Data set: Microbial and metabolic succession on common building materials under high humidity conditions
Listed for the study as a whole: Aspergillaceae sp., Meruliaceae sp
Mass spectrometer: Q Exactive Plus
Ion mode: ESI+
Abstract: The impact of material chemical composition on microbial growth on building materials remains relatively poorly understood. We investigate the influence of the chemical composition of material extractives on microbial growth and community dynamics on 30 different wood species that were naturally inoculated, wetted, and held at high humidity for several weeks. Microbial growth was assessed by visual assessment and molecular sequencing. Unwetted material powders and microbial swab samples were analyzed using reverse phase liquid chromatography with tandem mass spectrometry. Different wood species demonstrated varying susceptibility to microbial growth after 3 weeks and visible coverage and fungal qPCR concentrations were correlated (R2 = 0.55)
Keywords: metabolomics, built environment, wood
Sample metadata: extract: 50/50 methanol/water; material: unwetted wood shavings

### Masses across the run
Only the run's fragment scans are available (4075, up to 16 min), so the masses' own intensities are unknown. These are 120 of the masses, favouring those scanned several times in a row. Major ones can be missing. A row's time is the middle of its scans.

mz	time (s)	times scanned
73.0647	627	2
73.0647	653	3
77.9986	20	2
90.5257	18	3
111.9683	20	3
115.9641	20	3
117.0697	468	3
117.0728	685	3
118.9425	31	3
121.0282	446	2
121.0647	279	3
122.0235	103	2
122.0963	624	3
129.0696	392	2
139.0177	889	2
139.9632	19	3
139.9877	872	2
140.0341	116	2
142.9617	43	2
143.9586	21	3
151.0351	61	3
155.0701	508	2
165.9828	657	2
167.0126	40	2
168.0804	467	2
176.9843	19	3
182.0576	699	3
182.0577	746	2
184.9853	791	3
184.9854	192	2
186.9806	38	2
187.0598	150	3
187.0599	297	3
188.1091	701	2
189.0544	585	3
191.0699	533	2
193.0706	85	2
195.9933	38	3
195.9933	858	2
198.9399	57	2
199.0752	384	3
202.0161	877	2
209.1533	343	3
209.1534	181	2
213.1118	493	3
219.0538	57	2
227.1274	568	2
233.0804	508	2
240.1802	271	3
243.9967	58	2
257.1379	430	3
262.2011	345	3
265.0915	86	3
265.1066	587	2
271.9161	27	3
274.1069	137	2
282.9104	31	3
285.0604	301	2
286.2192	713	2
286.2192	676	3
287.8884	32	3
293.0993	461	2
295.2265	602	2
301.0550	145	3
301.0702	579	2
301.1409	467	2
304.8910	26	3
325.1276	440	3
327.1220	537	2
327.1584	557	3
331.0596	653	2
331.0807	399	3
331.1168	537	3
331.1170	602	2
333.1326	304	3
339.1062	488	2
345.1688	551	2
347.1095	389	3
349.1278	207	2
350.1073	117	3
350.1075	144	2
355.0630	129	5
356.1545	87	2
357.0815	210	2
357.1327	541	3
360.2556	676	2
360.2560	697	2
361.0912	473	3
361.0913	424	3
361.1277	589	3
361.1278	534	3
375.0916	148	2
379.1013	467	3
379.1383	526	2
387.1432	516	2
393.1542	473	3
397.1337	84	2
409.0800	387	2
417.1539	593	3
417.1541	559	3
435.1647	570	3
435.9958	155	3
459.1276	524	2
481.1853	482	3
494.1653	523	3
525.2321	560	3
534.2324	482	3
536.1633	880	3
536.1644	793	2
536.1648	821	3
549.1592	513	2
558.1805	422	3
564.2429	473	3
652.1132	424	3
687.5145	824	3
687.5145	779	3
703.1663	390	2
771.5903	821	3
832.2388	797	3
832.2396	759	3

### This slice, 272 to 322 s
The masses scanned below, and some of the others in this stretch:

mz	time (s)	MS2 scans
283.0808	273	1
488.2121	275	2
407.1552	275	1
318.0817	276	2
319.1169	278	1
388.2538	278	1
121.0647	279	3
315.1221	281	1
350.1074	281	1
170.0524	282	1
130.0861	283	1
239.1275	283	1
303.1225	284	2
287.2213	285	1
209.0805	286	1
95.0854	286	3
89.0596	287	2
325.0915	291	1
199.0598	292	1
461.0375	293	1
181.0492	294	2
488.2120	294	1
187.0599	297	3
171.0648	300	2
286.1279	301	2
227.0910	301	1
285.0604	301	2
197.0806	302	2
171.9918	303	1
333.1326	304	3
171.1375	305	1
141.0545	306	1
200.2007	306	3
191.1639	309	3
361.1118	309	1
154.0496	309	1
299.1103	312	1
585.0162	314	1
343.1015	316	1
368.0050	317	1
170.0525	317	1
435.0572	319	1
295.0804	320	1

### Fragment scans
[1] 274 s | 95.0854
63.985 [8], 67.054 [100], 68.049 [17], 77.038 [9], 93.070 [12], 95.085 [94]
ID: Composition C7H11+; not identified further. Confidence 0.99.
Peak assignments:
67.054 C5H7+ loss of C2H4
95.085 C7H11+ (precursor)

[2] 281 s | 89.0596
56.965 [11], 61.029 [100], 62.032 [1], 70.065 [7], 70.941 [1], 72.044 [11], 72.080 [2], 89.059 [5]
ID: Composition C4H9O2+; not identified further. May be an in-source fragment. Confidence 0.98.
Peak assignments:
61.029 C2H5O2+ loss of C2H4
89.059 C4H9O2+ (precursor)

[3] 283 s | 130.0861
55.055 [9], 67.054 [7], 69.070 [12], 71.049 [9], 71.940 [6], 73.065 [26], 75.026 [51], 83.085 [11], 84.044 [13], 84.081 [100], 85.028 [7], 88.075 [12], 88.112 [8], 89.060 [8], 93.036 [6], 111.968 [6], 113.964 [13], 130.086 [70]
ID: Likely formula C6H11NO2 ([M+H]+, ion C6H12NO2+). Confidence 0.98.
Peak assignments:
55.055 C4H7+ loss of C2H5NO2
67.054 C5H7+ loss of CH5NO2
69.070 C5H9+ loss of CH3NO2
71.049 C4H7O+ loss of C2H5NO
73.065 C4H9O+ loss of C2H3NO
84.044 C4H6NO+ loss of C2H6O
84.081 C5H10N+ loss of CH2O2
85.028 C4H5O2+ loss of C2H7N
88.075 C4H10NO+ loss of C2H2O
89.060 C4H9O2+ loss of C2H3N
130.086 C6H12NO2+ (precursor)

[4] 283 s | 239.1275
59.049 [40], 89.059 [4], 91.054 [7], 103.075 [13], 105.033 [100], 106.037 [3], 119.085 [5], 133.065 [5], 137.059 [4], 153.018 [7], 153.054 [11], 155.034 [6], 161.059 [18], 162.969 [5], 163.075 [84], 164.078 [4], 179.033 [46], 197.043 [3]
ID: Likely formula C13H18O4 ([M+H]+, ion C13H19O4+). Confidence 0.95.
Peak assignments:
59.049 C3H7O+
89.059 C4H9O2+
91.054 C7H7+
103.075 C5H11O2+
105.033 C7H5O+
119.085 C9H11+
133.065 C9H9O+
137.059 C8H9O2+
153.018 C7H5O4+ loss of C6H14
153.054 C8H9O3+ loss of C5H10O
155.034 C7H7O4+ loss of C6H12
161.059 C10H9O2+
163.075 C10H11O2+ loss of C3H8O2
Candidates for C13H18O4 [M+H]+, with the chance of each:
2-[2-(2-methoxyethoxy)ethoxy]-1-phenylethanone, COCCOCCOCC(=O)c1ccccc1 (14%)
1-(2-hydroxypropoxy)propan-2-yl benzoate, CC(O)COCC(C)OC(=O)c1ccccc1 (9%)
not listed (77%)

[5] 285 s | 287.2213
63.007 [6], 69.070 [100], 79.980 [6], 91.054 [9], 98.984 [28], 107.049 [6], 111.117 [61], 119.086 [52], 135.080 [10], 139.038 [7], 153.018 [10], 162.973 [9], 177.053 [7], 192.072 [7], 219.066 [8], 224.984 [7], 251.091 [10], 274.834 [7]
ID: C16H30O4, seen as [M+H]+; assigned to 2,2,4-Trimethyl-1,3-pentadienol diisobutyrate, CC(C)C(=O)OCC(C)(C)C(OC(=O)C(C)C)C(C)C. Confidence 0.91. Class: Carboxylic acids and derivatives.
Peak assignments:
63.007 CH3O3+
69.070 C5H9+
91.054 C7H7+
107.049 C7H7O+
111.117 C8H15+
119.086 C9H11+
135.080 C9H11O+
Candidates for C16H30O4 [M+H]+, with the chance of each:
2,2,4-Trimethyl-1,3-pentadienol diisobutyrate, CC(C)C(=O)OCC(C)(C)C(OC(=O)C(C)C)C(C)C (91%)
not listed (9%)

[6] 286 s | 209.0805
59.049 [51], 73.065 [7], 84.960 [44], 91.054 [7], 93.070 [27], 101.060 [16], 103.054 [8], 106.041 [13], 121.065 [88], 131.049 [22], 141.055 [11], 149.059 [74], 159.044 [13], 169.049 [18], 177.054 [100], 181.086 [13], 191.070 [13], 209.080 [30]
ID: Composition C11H13O4+; not identified further. Confidence 1.00.
Peak assignments:
59.049 C3H7O+
73.065 C4H9O+
91.054 C7H7+
93.070 C7H9+
101.060 C5H9O2+
103.054 C8H7+
106.041 C7H6O+•
121.065 C8H9O+ loss of C3H4O3
131.049 C9H7O+ loss of C2H6O3
141.055 C7H9O3+ loss of C4H4O
149.059 C9H9O2+ loss of C2H4O2
159.044 C10H7O2+
169.049 C8H9O4+ loss of C3H4
177.054 C10H9O3+ loss of CH4O
181.086 C10H13O3+ loss of CO
191.070 C11H11O3+ loss of H2O
209.080 C11H13O4+ (precursor)

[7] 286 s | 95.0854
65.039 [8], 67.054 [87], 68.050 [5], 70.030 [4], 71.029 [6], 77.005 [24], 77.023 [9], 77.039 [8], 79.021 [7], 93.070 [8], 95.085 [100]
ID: Composition C7H11+; not identified further. Confidence 1.00.
Peak assignments:
65.039 C5H5+ loss of C2H6
67.054 C5H7+ loss of C2H4
95.085 C7H11+ (precursor)

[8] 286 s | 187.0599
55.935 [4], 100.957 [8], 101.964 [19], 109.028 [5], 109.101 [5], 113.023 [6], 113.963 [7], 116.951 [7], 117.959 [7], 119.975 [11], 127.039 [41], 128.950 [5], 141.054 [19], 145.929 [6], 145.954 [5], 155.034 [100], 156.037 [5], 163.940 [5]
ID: Likely formula C8H10O5 ([M+H]+, ion C8H11O5+). Confidence 0.98.
Peak assignments:
109.028 C6H5O2+ loss of C2H6O3
113.023 C5H5O3+ loss of C3H6O2
127.039 C6H7O3+ loss of C2H4O2
141.054 C7H9O3+ loss of CH2O2
155.034 C7H7O4+ loss of CH4O
Candidates for C8H10O5 [M+H]+, with the chance of each:
methyl 2-(3-methoxy-5-oxo-2H-furan-2-yl)acetate, COC(=O)CC1OC(=O)C=C1OC (32%)
methyl 5-hydroxy-4,5-dimethyl-2-oxofuran-3-carboxylate, COC(=O)C1=C(C)C(C)(O)OC1=O (4%)
not listed (64%)

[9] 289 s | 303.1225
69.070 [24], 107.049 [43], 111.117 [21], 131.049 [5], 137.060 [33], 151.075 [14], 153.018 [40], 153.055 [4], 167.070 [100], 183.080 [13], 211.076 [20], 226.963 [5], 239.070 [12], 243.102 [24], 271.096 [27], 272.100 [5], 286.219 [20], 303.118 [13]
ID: Likely formula C17H18O5 ([M+H]+, ion C17H19O5+). Confidence 0.92.
Peak assignments:
69.070 C5H9+
107.049 C7H7O+
131.049 C9H7O+
137.060 C8H9O2+
151.075 C9H11O2+
153.018 C7H5O4+
153.055 C8H9O3+
167.070 C9H11O3+
183.080 C13H11O+
211.076 C14H11O2+ loss of C3H8O3
239.070 C15H11O3+
243.102 C15H15O3+ loss of C2H4O2
271.096 C16H15O4+ loss of CH4O

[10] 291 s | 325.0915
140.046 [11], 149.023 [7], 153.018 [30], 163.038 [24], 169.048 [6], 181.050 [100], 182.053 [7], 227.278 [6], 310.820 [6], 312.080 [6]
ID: Tentative composition C15H17O8+. Confidence 0.78.
Peak assignments:
140.046 C7H8O3+•
149.023 C8H5O3+
153.018 C7H5O4+
163.038 C9H7O3+
181.050 C9H9O4+

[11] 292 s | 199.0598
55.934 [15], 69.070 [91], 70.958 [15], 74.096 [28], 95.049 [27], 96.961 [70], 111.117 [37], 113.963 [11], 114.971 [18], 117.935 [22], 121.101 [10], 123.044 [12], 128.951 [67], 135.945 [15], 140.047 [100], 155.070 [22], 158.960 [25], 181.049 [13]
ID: Likely formula C9H10O5 ([M+H]+, ion C9H11O5+). Some main peaks are unassigned, so the spectrum may be mixed.

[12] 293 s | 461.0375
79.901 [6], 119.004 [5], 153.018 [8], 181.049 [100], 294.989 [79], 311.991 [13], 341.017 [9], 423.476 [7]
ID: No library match. Ranked ion formulas (unconfirmed): C20H14ClN2O9+, score 0.14.

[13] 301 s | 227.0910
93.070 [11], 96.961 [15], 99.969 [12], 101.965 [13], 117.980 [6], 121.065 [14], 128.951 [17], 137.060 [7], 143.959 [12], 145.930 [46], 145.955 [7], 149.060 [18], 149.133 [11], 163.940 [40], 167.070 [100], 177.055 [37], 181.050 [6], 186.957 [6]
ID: Likely formula C11H14O5 ([M+H]+, ion C11H15O5+). Confidence 0.90.
Peak assignments:
93.070 C7H9+
121.065 C8H9O+
137.060 C8H9O2+ loss of C3H6O3
149.060 C9H9O2+ loss of C2H6O3
167.070 C9H11O3+ loss of C2H4O2
177.055 C10H9O3+
181.050 C9H9O4+ loss of C2H6O

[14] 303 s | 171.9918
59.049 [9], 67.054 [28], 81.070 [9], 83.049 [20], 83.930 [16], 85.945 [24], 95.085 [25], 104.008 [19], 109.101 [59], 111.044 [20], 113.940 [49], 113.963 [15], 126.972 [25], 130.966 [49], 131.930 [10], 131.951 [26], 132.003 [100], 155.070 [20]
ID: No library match. No confident formula.

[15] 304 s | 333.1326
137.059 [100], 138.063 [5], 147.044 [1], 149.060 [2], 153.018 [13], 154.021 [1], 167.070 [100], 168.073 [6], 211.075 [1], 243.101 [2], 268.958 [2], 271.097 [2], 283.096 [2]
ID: Composition C18H21O6+; not identified further. Confidence 1.00.
Peak assignments:
137.059 C8H9O2+
153.018 C7H5O4+
167.070 C9H11O3+

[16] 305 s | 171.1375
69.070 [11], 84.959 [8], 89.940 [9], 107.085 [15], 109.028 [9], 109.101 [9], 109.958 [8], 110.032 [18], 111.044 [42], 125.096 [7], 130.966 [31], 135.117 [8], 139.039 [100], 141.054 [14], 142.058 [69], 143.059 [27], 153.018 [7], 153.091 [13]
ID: Likely formula C10H18O2 ([M+H]+, ion C10H19O2+). Some main peaks are unassigned, so the spectrum may be mixed.

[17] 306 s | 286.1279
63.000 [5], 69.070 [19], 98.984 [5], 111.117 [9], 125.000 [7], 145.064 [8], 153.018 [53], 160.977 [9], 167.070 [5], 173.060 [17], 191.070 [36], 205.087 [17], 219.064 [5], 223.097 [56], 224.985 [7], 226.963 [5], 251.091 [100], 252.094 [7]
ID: Tentative composition C13H20NO6+. Another ion of the same compound would help confirm this. Confidence 0.57.
Peak assignments:
69.070 C5H9+
111.117 C8H15+
145.064 C10H9O+
153.018 C7H5O4+
167.070 C9H11O3+
173.060 C11H9O2+
191.070 C11H11O3+
219.064 C12H11O4+
223.097 C12H15O4+ loss of CH5NO2
251.091 C13H15O5+ loss of H2O + NH3

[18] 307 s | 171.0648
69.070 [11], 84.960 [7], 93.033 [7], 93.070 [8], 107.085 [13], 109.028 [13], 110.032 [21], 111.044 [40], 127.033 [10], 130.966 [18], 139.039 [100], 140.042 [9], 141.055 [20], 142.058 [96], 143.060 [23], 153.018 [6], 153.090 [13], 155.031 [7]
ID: Likely formula C8H10O4 ([M+H]+, ion C8H11O4+). Confidence 0.91.
Peak assignments:
69.070 C5H9+
93.033 C6H5O+ loss of C2H6O3
93.070 C7H9+ loss of CH2O4
109.028 C6H5O2+ loss of C2H6O2
111.044 C6H7O2+ loss of C2H4O2
139.039 C7H7O3+ loss of CH4O
141.055 C7H9O3+ loss of CH2O

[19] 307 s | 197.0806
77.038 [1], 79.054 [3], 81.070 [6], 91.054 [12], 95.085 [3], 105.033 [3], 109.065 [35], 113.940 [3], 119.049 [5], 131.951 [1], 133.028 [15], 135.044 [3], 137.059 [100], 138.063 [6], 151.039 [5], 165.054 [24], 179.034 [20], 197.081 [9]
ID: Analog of 1-(2-hydroxy-4,6-dimethoxyphenyl)-2-methoxyethan-1-one (COCC(=O)c1c(O)cc(OC)cc1OC); mass difference -30.0106, -CH2O. So [M+H]+ of C10H12O4. Treat the relationship as a lead only.
Peak assignments:
77.038 C6H5+
79.054 C6H7+
81.070 C6H9+
91.054 C7H7+
105.033 C7H5O+ loss of C3H8O3
109.065 C7H9O+ loss of C3H4O3
133.028 C8H5O2+
135.044 C8H7O2+ loss of C2H6O2
137.059 C8H9O2+ loss of C2H4O2
151.039 C8H7O3+ loss of C2H6O
165.054 C9H9O3+ loss of CH4O
197.081 C10H13O4+ (precursor)

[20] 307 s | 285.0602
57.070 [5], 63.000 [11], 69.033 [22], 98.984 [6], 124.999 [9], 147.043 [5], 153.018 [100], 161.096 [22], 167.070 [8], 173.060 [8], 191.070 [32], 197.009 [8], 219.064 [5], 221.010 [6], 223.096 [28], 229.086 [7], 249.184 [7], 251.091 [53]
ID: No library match. No confident formula. Losses from the precursor: C5H8O4 to 153.018. Small ions: 69.033 C4H5O+.

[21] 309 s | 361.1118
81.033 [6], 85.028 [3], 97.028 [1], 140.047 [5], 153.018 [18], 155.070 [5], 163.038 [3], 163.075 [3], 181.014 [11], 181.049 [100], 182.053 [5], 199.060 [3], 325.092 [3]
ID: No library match. Ranked ion formulas (unconfirmed): C15H21O10+, score 0.43. Losses from the precursor: C6H12O6 to 181.049. Small ions: 81.033 C5H5O+.

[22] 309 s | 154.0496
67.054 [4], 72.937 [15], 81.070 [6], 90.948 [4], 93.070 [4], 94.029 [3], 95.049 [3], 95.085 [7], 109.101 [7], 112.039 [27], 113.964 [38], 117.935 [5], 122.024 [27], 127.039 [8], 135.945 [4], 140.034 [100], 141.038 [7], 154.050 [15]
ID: Likely formula C7H7NO3 ([M+H]+, ion C7H8NO3+). Confidence 0.99.
Peak assignments:
67.054 C5H7+ loss of C2HNO3
112.039 C5H6NO2+ loss of C2H2O
122.024 C6H4NO2+ loss of CH4O
127.039 C6H7O3+ loss of HCN
140.034 C6H6NO3+ loss of CH2
154.050 C7H8NO3+ (precursor)

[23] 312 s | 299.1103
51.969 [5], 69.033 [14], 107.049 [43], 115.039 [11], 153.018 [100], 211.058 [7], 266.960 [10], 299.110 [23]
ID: [M+Na]+ of C12H20O7; best candidate, uncertain: Triethyl citrate, CCOC(=O)CC(O)(CC(=O)OCC)C(=O)OCC. Another ion of the same compound would help confirm this. Confidence 0.65.
Peak assignments:
69.033 C4H5O+
107.049 C7H7O+
115.039 C5H7O3+
153.018 C7H5O4+
211.058 C8H12NaO5+ loss of C4H8O2
299.110 C12H20NaO7+ (precursor)

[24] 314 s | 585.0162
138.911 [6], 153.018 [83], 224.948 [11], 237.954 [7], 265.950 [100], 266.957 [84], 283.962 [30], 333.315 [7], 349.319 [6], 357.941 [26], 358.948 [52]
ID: Reads as inorganic or metal-containing ion. Confidence 0.65.

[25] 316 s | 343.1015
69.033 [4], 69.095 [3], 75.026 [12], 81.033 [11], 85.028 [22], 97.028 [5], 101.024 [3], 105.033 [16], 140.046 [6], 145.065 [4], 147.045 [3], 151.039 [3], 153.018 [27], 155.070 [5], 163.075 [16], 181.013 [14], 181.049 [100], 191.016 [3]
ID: Tentative composition C15H19O9+. Confidence 0.72.
Peak assignments:
69.033 C4H5O+
81.033 C5H5O+
85.028 C4H5O2+
97.028 C5H5O2+
105.033 C7H5O+
153.018 C7H5O4+
155.070 C8H11O3+
163.075 C10H11O2+
181.013 C8H5O5+
181.049 C9H9O4+
Candidates for C15H20O10 [M+H-H2O]+, with the chance of each:
COc1cc(C(=O)OCC2OC(O)C(O)C(O)C2O)cc(OC)c1O (39%)
not listed (61%)

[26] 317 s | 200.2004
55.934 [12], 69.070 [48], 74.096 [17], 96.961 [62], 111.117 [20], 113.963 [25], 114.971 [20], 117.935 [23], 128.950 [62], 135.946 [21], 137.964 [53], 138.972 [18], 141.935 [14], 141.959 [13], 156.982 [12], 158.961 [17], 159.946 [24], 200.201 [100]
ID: Tentative composition C12H26NO+. This spectrum alone may not be enough to confirm it. Some main peaks are unassigned, so the spectrum may be mixed.

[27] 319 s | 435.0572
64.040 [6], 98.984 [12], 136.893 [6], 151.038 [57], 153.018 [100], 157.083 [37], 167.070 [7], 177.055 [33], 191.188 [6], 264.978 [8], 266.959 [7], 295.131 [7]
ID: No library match. No confident formula. Small ions: 167.070 C9H11O3+, 151.038 C8H7O3+.

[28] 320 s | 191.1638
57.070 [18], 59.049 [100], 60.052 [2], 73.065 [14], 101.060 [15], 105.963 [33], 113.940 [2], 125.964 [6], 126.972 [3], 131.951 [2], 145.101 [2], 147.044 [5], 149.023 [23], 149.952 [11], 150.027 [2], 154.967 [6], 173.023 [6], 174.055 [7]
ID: Likely formula C10H22O3 ([M+H]+, ion C10H23O3+). Confidence 0.91. Class: Organooxygen compounds.
Peak assignments:
57.070 C4H9+
59.049 C3H7O+
73.065 C4H9O+
101.060 C5H9O2+
Candidates for C10H22O3 [M+H]+, with the chance of each:
1-(1-butoxypropan-2-yloxy)propan-2-ol, CCCCOCC(C)OCC(C)O (20%)
2-(2-butoxypropoxy)propan-1-ol, CCCCOC(C)COC(C)CO (4%)
not listed (76%)

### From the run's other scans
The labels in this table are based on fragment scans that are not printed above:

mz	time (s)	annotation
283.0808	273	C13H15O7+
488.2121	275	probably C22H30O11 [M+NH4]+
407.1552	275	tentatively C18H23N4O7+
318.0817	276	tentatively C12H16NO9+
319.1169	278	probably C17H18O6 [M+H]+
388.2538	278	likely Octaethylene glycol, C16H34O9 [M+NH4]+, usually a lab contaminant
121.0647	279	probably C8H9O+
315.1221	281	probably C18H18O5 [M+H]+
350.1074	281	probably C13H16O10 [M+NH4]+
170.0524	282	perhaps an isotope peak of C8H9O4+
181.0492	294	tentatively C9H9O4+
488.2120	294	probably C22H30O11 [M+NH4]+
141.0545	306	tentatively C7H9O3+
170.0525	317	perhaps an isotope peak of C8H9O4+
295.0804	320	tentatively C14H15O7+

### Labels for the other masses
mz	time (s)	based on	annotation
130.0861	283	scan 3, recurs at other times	probably C6H11NO2 [M+H]+ (perhaps background, or a peak's tail)
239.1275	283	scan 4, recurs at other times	probably C13H18O4 [M+H]+ (perhaps background, or a peak's tail)
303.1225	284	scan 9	probably C17H18O5 [M+H]+
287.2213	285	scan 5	2,2,4-Trimethyl-1,3-pentadienol diisobutyrate, C16H30O4 [M+H]+, usually a lab contaminant
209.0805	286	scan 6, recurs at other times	C11H13O4+ (perhaps background, or a peak's tail)
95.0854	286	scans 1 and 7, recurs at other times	C7H11+ (perhaps background, or a peak's tail)
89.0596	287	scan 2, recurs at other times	C4H9O2+ (perhaps background, or a peak's tail)
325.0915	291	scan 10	tentatively C15H17O8+
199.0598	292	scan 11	probably C9H10O5 [M+H]+ (the spectrum may be mixed)
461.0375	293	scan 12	unassigned
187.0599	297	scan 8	probably C8H10O5 [M+H]+
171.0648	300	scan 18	probably C8H10O4 [M+H]+
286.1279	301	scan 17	tentatively C13H20NO6+
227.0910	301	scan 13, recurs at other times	probably C11H14O5 [M+H]+ (perhaps background, or a peak's tail)
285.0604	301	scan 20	unassigned
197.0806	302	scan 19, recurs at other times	probably C10H12O4 [M+H]+ (perhaps background, or a peak's tail)
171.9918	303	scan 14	unassigned
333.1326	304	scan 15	C18H21O6+
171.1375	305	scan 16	probably C10H18O2 [M+H]+ (the spectrum may be mixed)
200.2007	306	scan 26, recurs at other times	tentatively C12H26NO+ (the spectrum may be mixed) (perhaps background, or a peak's tail)
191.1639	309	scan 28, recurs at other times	probably C10H22O3 [M+H]+ (perhaps background, or a peak's tail)
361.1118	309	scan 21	unassigned
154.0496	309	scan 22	probably C7H7NO3 [M+H]+
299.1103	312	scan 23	tentatively Triethyl citrate, C12H20O7 [M+Na]+, usually a lab contaminant
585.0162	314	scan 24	probably an inorganic or metal-containing ion
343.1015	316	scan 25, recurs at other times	tentatively C15H19O9+ (perhaps background, or a peak's tail)
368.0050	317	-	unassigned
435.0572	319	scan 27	unassigned